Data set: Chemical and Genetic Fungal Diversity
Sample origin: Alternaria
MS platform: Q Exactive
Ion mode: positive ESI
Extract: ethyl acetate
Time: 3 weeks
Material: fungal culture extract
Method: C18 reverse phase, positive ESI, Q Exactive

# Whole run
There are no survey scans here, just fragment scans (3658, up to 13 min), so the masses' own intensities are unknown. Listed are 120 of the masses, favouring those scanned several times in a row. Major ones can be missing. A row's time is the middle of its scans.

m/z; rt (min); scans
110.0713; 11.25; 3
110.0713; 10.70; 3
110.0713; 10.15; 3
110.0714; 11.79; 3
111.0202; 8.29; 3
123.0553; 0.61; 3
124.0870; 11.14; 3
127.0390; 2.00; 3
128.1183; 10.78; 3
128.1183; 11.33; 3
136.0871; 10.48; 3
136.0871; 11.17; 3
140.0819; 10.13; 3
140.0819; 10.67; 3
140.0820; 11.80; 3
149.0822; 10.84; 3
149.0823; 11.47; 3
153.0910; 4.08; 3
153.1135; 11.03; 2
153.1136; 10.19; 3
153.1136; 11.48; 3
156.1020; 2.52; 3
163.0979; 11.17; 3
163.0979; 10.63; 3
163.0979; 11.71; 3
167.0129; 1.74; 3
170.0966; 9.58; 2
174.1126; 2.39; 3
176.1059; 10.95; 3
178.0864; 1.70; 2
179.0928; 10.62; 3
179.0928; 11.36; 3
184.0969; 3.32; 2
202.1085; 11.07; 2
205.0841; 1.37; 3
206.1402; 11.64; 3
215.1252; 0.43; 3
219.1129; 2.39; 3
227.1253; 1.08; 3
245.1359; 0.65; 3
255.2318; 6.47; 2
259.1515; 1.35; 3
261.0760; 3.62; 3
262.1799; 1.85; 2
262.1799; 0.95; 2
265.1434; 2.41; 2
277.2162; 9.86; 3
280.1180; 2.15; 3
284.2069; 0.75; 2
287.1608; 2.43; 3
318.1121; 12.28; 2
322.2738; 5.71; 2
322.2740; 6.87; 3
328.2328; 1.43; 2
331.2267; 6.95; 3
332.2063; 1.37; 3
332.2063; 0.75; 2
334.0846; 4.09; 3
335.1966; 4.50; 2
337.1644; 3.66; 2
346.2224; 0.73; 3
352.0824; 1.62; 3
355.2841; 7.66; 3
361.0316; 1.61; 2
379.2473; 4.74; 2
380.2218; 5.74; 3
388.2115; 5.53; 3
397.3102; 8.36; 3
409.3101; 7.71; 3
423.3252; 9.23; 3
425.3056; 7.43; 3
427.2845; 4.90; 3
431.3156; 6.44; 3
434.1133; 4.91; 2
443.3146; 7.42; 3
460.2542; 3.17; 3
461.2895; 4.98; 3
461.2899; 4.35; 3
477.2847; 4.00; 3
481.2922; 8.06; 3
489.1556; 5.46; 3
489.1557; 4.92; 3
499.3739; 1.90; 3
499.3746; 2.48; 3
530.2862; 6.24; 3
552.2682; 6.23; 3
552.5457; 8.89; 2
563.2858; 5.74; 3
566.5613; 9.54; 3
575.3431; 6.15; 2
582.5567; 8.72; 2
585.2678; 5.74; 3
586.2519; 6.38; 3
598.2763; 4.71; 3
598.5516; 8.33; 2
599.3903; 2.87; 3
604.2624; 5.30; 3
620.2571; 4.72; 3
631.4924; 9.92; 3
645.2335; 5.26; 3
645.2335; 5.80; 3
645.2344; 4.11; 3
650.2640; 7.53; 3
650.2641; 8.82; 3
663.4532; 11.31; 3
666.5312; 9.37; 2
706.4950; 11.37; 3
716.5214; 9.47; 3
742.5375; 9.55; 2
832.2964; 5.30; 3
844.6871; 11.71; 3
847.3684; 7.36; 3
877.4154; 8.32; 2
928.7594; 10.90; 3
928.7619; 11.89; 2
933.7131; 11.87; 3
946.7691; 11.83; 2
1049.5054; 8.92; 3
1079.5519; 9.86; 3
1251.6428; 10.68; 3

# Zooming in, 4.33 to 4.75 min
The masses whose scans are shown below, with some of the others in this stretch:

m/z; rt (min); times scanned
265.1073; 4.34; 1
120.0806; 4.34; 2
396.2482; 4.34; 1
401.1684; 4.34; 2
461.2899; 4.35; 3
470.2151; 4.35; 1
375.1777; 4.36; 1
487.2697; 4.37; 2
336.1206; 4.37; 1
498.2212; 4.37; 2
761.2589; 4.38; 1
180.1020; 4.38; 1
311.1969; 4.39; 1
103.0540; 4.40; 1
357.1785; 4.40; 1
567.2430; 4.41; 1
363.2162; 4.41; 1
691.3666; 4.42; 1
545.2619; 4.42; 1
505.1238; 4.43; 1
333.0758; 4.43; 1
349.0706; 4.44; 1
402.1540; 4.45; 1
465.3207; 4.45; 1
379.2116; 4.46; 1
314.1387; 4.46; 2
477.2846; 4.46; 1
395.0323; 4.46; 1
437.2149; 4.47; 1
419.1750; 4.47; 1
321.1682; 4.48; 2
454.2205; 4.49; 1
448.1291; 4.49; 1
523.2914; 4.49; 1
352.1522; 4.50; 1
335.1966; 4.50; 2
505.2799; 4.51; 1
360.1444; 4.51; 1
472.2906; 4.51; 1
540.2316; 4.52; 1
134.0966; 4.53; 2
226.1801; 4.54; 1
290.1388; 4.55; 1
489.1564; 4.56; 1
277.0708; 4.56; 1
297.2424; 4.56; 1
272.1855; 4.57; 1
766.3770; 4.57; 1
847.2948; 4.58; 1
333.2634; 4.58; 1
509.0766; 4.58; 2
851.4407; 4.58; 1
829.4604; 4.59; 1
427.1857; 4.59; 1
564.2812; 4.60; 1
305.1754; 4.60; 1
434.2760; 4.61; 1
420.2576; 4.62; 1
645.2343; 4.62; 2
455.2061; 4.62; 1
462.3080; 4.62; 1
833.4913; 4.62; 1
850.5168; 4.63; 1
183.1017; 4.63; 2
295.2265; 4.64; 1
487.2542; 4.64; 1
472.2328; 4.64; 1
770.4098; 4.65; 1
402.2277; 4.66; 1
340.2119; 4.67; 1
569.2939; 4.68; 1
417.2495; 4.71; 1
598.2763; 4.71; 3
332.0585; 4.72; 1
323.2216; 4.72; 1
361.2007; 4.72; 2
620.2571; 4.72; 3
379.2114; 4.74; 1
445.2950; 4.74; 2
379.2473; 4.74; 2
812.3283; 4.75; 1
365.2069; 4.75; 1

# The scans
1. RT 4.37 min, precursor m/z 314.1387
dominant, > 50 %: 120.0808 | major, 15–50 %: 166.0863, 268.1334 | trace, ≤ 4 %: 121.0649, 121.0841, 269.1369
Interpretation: Fragment formulas: 268.1334 C17H18NO2+, 166.0863 C9H12NO2+, 120.0808 C8H10N+. Ion C18H20NO4+, likely [M+H]+ of C18H19NO4; structure open. Estimated probability 0.97. Likely class: Carboxylic acids and derivatives.
Candidates for C18H19NO4 [M+H]+, with the chance of each: 0.14 O=C(NC(Cc1ccccc1)C(=O)O)C(O)Cc1ccccc1 (in silico); 0.05 O=C(O)C(Cc1ccccc1)NC1OC(=O)C2C3C=CC(C3)C12; 0.81 none of these

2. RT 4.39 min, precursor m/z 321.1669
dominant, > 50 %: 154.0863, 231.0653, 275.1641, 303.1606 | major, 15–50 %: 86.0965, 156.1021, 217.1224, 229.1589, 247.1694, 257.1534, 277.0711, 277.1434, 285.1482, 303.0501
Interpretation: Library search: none. No confident formula. Small ions: 156.1021 C8H14NO2+, 154.0863 C8H12NO2+, 86.0965 C5H12N+.

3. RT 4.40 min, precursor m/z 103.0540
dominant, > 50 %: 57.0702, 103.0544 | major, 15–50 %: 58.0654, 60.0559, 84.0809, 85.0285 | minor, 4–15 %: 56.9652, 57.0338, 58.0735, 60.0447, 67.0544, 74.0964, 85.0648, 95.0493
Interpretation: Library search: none. No confident formula. Small ions: 67.0544 C5H7+.

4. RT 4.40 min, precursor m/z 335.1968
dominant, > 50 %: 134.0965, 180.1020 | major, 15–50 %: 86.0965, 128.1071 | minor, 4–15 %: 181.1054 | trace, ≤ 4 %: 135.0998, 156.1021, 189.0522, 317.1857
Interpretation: Fragment formulas: 180.1020 C10H14NO2+, 134.0965 C9H12N+, 128.1071 C7H14NO+, 86.0965 C5H12N+. Ion C18H27N2O4+, likely [M+H]+ of C18H26N2O4; structure open. Estimated probability 1.00.
Candidates for C18H26N2O4 [M+H]+, with the chance of each: 0.24 Simplicilliumtide H, CCC(C)C(NC(C)=O)C(=O)N(C)C(Cc1ccccc1)C(=O)O; 0.06 CC(=O)NC(CC(C)C)C(=O)N(C)C(Cc1ccccc1)C(=O)O (in silico); 0.70 none of these

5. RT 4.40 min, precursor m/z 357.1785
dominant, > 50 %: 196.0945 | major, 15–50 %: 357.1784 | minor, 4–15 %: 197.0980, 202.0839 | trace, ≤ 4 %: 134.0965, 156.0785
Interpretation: Fragments: 202.0839 C10H13NNaO2+, 196.0945 C8H15NNaO3+. Ion C18H26N2NaO4+, likely [M+Na]+ of C18H26N2O4; structure open. Estimated probability 1.00. Likely class: Carboxylic acids and derivatives.
Candidates for C18H26N2O4 [M+Na]+, with the chance of each: 0.28 Simplicilliumtide H, CCC(C)C(NC(C)=O)C(=O)N(C)C(Cc1ccccc1)C(=O)O; 0.10 CC(=O)NC(CC(C)C)C(=O)N(C)C(Cc1ccccc1)C(=O)O (in silico); 0.06 CC(NC(=O)C(C)(C)C)C(=O)N(C)C(Cc1ccccc1)C(=O)O; 0.56 none of these

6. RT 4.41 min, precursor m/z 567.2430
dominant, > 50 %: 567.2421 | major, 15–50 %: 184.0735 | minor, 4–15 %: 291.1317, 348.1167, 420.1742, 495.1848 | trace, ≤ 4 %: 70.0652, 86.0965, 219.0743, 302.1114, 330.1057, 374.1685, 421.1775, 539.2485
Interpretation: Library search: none. No confident formula. Mass differences fit CO to 539.2485. Small ions: 86.0965 C5H12N+, 70.0652 C4H8N+.

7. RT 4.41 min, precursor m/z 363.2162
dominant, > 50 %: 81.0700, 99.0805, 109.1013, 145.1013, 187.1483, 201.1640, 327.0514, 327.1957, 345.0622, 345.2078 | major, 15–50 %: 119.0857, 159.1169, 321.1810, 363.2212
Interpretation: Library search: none. No confident formula. Mass differences fit 2 H2O to 327.1957, C6H10O5 to 201.1640. Small ions: 159.1169 C12H15+, 145.1013 C11H13+, 109.1013 C8H13+, 99.0805 C6H11O+, 81.0700 C6H9+.

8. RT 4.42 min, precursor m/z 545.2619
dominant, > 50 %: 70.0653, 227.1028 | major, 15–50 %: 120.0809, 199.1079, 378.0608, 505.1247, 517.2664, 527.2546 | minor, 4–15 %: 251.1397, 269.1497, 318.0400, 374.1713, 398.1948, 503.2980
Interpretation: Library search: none. No confident formula. Mass differences fit CO to 517.2664. Small ions: 120.0809 C8H10N+, 70.0653 C4H8N+.

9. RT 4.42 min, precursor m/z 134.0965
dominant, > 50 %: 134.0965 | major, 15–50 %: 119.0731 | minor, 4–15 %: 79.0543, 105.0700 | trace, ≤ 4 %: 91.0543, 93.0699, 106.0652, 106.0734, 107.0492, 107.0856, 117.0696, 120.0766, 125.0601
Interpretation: Peaks explained: 105.0700 C8H9+, 93.0699 C7H9+, 79.0543 C6H7+. Composition C9H12N+; not identified further. Possibly formed in the source. Estimated probability 1.00.

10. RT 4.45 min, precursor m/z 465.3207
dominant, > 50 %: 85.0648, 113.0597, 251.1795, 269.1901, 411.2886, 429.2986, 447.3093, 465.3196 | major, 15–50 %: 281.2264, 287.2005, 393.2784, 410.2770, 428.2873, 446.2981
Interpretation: Assigned ions: 429.2986 C27H41O4+, 113.0597 C6H9O2+, 85.0648 C5H9O+. Ion C27H45O6+, likely [M+H]+ of C27H44O6; structure open. Estimated probability 0.82.

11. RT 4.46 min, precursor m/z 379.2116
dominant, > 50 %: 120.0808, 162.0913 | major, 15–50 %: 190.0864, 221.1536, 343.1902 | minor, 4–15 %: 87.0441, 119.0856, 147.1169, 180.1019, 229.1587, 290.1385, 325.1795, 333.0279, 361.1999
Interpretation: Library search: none. No confident formula. Mass differences fit 2 H2O to 343.1902. Small ions: 147.1169 C11H15+, 120.0808 C8H10N+, 119.0856 C9H11+, 87.0441 C4H7O2+.

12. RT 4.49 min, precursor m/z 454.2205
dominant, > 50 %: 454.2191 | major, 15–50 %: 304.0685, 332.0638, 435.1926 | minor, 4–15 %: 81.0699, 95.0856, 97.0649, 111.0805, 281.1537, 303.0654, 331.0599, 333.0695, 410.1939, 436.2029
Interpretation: Ion formula probably C24H33NNaO6+. This scan alone may not settle the call.

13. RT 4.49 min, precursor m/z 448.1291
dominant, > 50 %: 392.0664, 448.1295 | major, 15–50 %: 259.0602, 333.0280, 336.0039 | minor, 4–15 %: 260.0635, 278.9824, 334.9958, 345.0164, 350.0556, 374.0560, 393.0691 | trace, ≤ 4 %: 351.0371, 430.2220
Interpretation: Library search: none. Candidate ion formulas, none certain: C18H28NO8P2+ 0.36. Mass differences fit C4H8 to 392.0664.

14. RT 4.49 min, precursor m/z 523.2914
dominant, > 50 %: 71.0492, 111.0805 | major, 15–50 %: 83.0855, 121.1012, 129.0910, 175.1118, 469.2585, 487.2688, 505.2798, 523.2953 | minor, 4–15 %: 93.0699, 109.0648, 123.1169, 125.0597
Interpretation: Assigned product ions: 111.0805 C7H11O+, 71.0492 C4H7O+. Composition C28H43O9+; not identified further. Estimated probability 0.93.

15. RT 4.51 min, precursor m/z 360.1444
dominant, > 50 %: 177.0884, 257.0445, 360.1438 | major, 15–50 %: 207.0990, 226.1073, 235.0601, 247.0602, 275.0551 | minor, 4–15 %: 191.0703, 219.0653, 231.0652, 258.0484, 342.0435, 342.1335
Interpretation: Assigned ions: 275.0551 C14H11O6+, 257.0445 C14H9O5+, 247.0602 C13H11O5+, 226.1073 C11H16NO4+. Ion formula probably C19H22NO6+. Estimated probability 0.63.

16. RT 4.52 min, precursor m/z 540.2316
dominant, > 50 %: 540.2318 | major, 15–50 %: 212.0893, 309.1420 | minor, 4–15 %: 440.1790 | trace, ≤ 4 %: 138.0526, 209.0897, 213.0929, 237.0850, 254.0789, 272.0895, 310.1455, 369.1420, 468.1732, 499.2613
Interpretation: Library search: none. Candidate ion formulas, none certain: C26H35N3NaO8+ 0.24.

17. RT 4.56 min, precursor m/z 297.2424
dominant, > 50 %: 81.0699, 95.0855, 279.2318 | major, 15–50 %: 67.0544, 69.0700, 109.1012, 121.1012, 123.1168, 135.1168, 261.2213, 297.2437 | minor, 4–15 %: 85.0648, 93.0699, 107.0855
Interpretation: Peaks explained: 279.2318 C18H31O2+, 109.1012 C8H13+, 95.0855 C7H11+, 81.0699 C6H9+. Composition C18H33O3+; not identified further. Estimated probability 1.00.

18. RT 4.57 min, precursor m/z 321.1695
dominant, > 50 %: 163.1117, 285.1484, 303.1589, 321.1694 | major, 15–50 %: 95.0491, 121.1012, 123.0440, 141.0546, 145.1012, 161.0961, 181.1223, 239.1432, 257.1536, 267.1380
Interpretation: Ion C18H25O5+, likely [M+H]+ of C18H24O5; structure open. Estimated probability 0.97.
Candidates for C18H24O5 [M+H]+, with the chance of each: 0.04 CC12CCC3C(CCC4(O)C(O)C(=O)C=CC34O)C1CCC2=O; 0.03 Tricycloalternarene L, CC(CCC(=O)O)C1=CCC2(C)OC3=C(CC12)C(=O)CCC3O; 0.03 Tricycloalternarene a, CC(CCC(=O)O)C1=CCC2(C)OC3=C(CC12)C(=O)C(O)CC3; 0.90 none of these

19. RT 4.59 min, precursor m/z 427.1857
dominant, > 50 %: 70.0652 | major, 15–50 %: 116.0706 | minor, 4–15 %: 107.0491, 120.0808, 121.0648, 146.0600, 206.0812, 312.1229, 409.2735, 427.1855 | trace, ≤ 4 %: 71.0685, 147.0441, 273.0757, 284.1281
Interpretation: Fragment formulas: 116.0706 C5H10NO2+, 70.0652 C4H8N+. Ion formula probably C23H27N2O6+. Estimated probability 0.51.

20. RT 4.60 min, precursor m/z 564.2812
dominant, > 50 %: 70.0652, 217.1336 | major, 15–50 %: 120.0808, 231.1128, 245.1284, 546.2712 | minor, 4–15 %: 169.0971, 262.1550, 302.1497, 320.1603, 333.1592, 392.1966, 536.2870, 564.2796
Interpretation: Assigned product ions: 546.2712 C30H36N5O5+, 245.1284 C14H17N2O2+, 231.1128 C13H15N2O2+, 217.1336 C13H17N2O+, 120.0808 C8H10N+, 70.0652 C4H8N+. Ion C30H38N5O6+, likely [M+H]+ of C30H37N5O6; structure open. Estimated probability 0.99.
Candidates for C30H37N5O6 [M+H]+, with the chance of each: 0.23 CC1NC(=O)C(C(C)O)NC(=O)C(Cc2ccccc2)NC(=O)C(Cc2ccccc2)NC(=O)C2CCCN2C1=O (in silico); 0.77 none of these

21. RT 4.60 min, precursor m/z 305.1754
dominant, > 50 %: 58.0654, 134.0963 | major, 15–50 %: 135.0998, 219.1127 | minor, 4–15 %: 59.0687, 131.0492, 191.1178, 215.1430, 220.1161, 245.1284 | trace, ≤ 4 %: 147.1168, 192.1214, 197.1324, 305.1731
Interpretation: Ion formula probably C18H25O4+. This scan alone may not settle the call. Some main peaks are unassigned, so the spectrum may be mixed.

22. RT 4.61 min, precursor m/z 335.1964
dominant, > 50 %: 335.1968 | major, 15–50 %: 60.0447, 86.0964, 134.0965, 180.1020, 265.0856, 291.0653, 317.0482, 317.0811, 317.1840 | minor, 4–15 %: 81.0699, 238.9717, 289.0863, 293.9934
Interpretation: Assigned product ions: 180.1020 C10H14NO2+, 134.0965 C9H12N+, 60.0447 C2H6NO+. Ion C18H27N2O4+, likely [M+H]+ of C18H26N2O4; structure open. Estimated probability 0.79.
Candidates for C18H26N2O4 [M+H]+, with the chance of each: 0.38 Simplicilliumtide H, CCC(C)C(NC(C)=O)C(=O)N(C)C(Cc1ccccc1)C(=O)O; 0.10 CC(=O)NC(CC(C)C)C(=O)NC(Cc1ccc(C)cc1)C(=O)O; 0.05 CC(=O)NC(CC(C)C)C(=O)NC(Cc1ccccc1C)C(=O)O; 0.04 CC(=O)NC(CC(C)C)C(=O)NC(CCc1ccccc1)C(=O)O; 0.43 none of these

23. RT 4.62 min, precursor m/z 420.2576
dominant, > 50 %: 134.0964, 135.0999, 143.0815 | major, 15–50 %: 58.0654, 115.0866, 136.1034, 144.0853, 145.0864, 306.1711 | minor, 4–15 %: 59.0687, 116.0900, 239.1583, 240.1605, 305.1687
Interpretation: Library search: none. No confident formula. Small ions: 143.0815 C6H11N2O2+, 134.0964 C9H12N+, 115.0866 C5H11N2O+, 58.0654 C3H8N+.

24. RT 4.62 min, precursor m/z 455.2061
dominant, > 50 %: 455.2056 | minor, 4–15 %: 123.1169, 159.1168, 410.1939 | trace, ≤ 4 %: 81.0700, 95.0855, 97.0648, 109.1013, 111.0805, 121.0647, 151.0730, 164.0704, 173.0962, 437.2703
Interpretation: Ion C26H31O7+, likely [M+H]+ of C26H30O7; structure open. This scan alone may not settle the call. Estimated probability 0.76.

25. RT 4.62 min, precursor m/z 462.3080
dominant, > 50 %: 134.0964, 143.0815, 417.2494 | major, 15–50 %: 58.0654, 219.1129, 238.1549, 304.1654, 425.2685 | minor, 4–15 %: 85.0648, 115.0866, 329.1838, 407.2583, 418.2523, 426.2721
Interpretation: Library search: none. No confident formula. Mass differences fit C2H7N to 417.2494. Small ions: 143.0815 C6H11N2O2+, 134.0964 C9H12N+, 115.0866 C5H11N2O+, 85.0648 C5H9O+, 58.0654 C3H8N+.

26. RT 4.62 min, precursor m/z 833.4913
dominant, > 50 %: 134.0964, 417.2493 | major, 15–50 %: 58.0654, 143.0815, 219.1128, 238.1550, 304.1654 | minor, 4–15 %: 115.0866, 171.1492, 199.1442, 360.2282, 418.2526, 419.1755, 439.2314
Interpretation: Assigned product ions: 304.1654 C16H22N3O3+, 143.0815 C6H11N2O2+, 134.0964 C9H12N+. Ion formula probably C44H65N8O8+. Estimated probability 0.54.

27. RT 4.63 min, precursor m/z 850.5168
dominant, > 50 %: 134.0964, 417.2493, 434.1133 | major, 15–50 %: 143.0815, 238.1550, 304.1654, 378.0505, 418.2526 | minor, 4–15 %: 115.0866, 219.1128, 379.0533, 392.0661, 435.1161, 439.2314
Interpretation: Ion formula probably C44H68N9O8+. Another ion of the same compound would help confirm this. Estimated probability 0.72.

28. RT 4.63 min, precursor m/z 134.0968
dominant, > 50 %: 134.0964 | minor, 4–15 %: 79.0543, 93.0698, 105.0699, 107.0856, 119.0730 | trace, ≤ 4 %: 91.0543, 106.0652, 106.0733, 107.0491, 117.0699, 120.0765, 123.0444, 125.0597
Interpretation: Fragments: 107.0856 C8H11+, 105.0699 C8H9+, 79.0543 C6H7+. Composition C9H12N+; not identified further. Estimated probability 1.00.

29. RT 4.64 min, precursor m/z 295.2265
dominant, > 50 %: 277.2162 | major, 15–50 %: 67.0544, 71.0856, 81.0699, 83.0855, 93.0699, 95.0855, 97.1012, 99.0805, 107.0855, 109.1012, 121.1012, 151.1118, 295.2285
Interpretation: Assigned product ions: 277.2162 C18H29O2+, 99.0805 C6H11O+. Tentatively the lipid FA 18:3;O (C18H30O3, [M+H]+). Estimated probability 0.54.

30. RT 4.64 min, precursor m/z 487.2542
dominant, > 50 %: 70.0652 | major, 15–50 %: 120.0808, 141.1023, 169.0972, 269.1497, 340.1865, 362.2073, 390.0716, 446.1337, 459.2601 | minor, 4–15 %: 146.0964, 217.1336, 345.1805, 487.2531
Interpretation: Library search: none. No confident formula. Mass differences fit CO to 459.2601. Small ions: 169.0972 C8H13N2O2+, 146.0964 C10H12N+, 141.1023 C7H13N2O+, 120.0808 C8H10N+, 70.0652 C4H8N+.

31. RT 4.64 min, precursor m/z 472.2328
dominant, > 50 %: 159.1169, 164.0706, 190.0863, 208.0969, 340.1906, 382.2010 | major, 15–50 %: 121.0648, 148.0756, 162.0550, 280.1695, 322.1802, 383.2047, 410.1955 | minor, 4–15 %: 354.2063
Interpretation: Assigned ions: 382.2010 C23H28NO4+, 159.1169 C12H15+. Ion formula probably C26H34NO7+. Estimated probability 0.56.

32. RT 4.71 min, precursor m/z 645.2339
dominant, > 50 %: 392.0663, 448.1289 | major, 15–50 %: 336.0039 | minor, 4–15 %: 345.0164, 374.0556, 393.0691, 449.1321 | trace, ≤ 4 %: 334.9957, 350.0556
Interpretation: Ion formula probably C33H39O13+. What was isolated is the M+2 isotope of that ion.

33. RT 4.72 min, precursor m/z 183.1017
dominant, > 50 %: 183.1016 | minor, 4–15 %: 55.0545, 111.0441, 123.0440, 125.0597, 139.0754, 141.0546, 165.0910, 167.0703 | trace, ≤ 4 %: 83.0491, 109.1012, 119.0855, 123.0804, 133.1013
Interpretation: Assigned ions: 165.0910 C10H13O2+, 123.0440 C7H7O2+, 111.0441 C6H7O2+. Ion C10H15O3+, likely [M+H]+ of C10H14O3; structure open. Estimated probability 0.86.

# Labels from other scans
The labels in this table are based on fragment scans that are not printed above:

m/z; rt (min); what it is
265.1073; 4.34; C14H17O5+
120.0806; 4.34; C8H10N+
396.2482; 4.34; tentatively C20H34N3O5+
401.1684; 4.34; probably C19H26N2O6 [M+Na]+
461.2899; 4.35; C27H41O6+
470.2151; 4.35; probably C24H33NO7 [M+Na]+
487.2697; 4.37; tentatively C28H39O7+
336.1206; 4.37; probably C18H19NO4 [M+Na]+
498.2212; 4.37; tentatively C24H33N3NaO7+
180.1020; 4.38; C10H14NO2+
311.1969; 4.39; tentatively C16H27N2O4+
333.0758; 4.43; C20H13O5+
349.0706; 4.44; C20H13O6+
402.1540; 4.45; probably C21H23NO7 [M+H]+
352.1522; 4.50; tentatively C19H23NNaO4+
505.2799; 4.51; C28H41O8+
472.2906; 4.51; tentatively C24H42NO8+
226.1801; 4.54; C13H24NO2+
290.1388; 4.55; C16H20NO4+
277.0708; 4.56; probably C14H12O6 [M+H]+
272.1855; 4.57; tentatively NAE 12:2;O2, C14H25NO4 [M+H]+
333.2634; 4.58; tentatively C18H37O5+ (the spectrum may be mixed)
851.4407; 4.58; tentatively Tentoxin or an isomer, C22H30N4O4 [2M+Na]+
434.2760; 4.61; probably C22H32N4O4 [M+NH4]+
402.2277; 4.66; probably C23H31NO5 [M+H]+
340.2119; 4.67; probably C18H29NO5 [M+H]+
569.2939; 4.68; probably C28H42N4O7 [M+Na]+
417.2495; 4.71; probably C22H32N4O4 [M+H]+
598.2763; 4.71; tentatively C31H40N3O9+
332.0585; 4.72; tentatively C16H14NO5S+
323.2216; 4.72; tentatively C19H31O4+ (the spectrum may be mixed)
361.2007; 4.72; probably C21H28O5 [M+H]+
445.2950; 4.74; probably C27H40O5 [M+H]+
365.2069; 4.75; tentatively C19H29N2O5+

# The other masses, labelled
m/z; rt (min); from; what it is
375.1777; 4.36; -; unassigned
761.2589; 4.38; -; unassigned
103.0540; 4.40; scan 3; unassigned
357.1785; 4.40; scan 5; probably C18H26N2O4 [M+Na]+
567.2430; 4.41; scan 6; unassigned
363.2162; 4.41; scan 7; unassigned
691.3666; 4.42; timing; probably [2M+Na]+ of the molecule that gives 357.1785 (C18H26N2O4)
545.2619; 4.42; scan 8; unassigned
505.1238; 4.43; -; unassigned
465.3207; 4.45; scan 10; probably C27H44O6 [M+H]+
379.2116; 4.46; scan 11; unassigned
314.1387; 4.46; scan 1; probably C18H19NO4 [M+H]+
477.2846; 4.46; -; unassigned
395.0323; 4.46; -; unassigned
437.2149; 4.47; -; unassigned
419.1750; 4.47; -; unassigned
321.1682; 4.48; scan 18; probably C18H24O5 [M+H]+
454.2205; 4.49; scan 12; tentatively C24H33NNaO6+
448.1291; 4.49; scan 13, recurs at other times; unassigned (perhaps background, or a peak's tail)
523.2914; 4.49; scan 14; C28H43O9+
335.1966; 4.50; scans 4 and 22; probably C18H26N2O4 [M+H]+
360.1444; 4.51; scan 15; tentatively C19H22NO6+
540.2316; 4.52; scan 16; unassigned
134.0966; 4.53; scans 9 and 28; C9H12N+
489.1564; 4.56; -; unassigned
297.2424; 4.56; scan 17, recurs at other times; C18H33O3+ (perhaps background, or a peak's tail)
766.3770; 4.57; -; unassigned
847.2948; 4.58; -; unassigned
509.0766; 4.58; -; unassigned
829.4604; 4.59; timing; probably [2M+H]+ of the molecule that gives 851.4407 (tentatively Tentoxin or an isomer)
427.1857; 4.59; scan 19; tentatively C23H27N2O6+
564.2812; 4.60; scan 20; probably C30H37N5O6 [M+H]+
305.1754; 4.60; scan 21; tentatively C18H25O4+ (the spectrum may be mixed)
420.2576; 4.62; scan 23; unassigned
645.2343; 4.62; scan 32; perhaps an isotope peak of C33H39O13+
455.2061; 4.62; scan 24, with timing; probably C26H30O7 [M+H]+, though it may just be [M+K]+ of the molecule that gives 434.2760 (C22H32N4O4)
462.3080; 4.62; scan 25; unassigned
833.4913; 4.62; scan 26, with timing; probably [2M+H]+ of the molecule that gives 434.2760 (C22H32N4O4)
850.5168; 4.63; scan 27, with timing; probably [2M+NH4]+ of the molecule that gives 417.2495 (C22H32N4O4)
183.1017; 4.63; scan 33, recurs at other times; probably C10H14O3 [M+H]+ (perhaps background, or a peak's tail)
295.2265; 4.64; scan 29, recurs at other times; tentatively FA 18:3;O, C18H30O3 [M+H]+ (perhaps background, or a peak's tail)
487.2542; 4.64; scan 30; unassigned
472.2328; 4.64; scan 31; tentatively C26H34NO7+
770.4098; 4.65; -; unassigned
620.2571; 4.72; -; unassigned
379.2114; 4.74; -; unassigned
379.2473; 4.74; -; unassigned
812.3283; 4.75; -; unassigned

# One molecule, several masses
- At 4.40 min, 2 masses probably come from one molecule, C18H26N2O4: 357.1785 [M+Na]+ and 691.3666 [2M+Na]+.
- At 4.58 min, 2 masses probably come from one molecule, tentatively Tentoxin or an isomer (C22H30N4O4): 851.4407 [2M+Na]+ and 829.4604 [2M+H]+.
- At 4.61 min, 2 masses probably come from one molecule, C22H32N4O4: 434.2760 [M+NH4]+ and 833.4913 [2M+H]+.
- At 4.71 min, 2 masses probably come from one molecule, C22H32N4O4: 417.2495 [M+H]+ and 850.5168 [2M+NH4]+.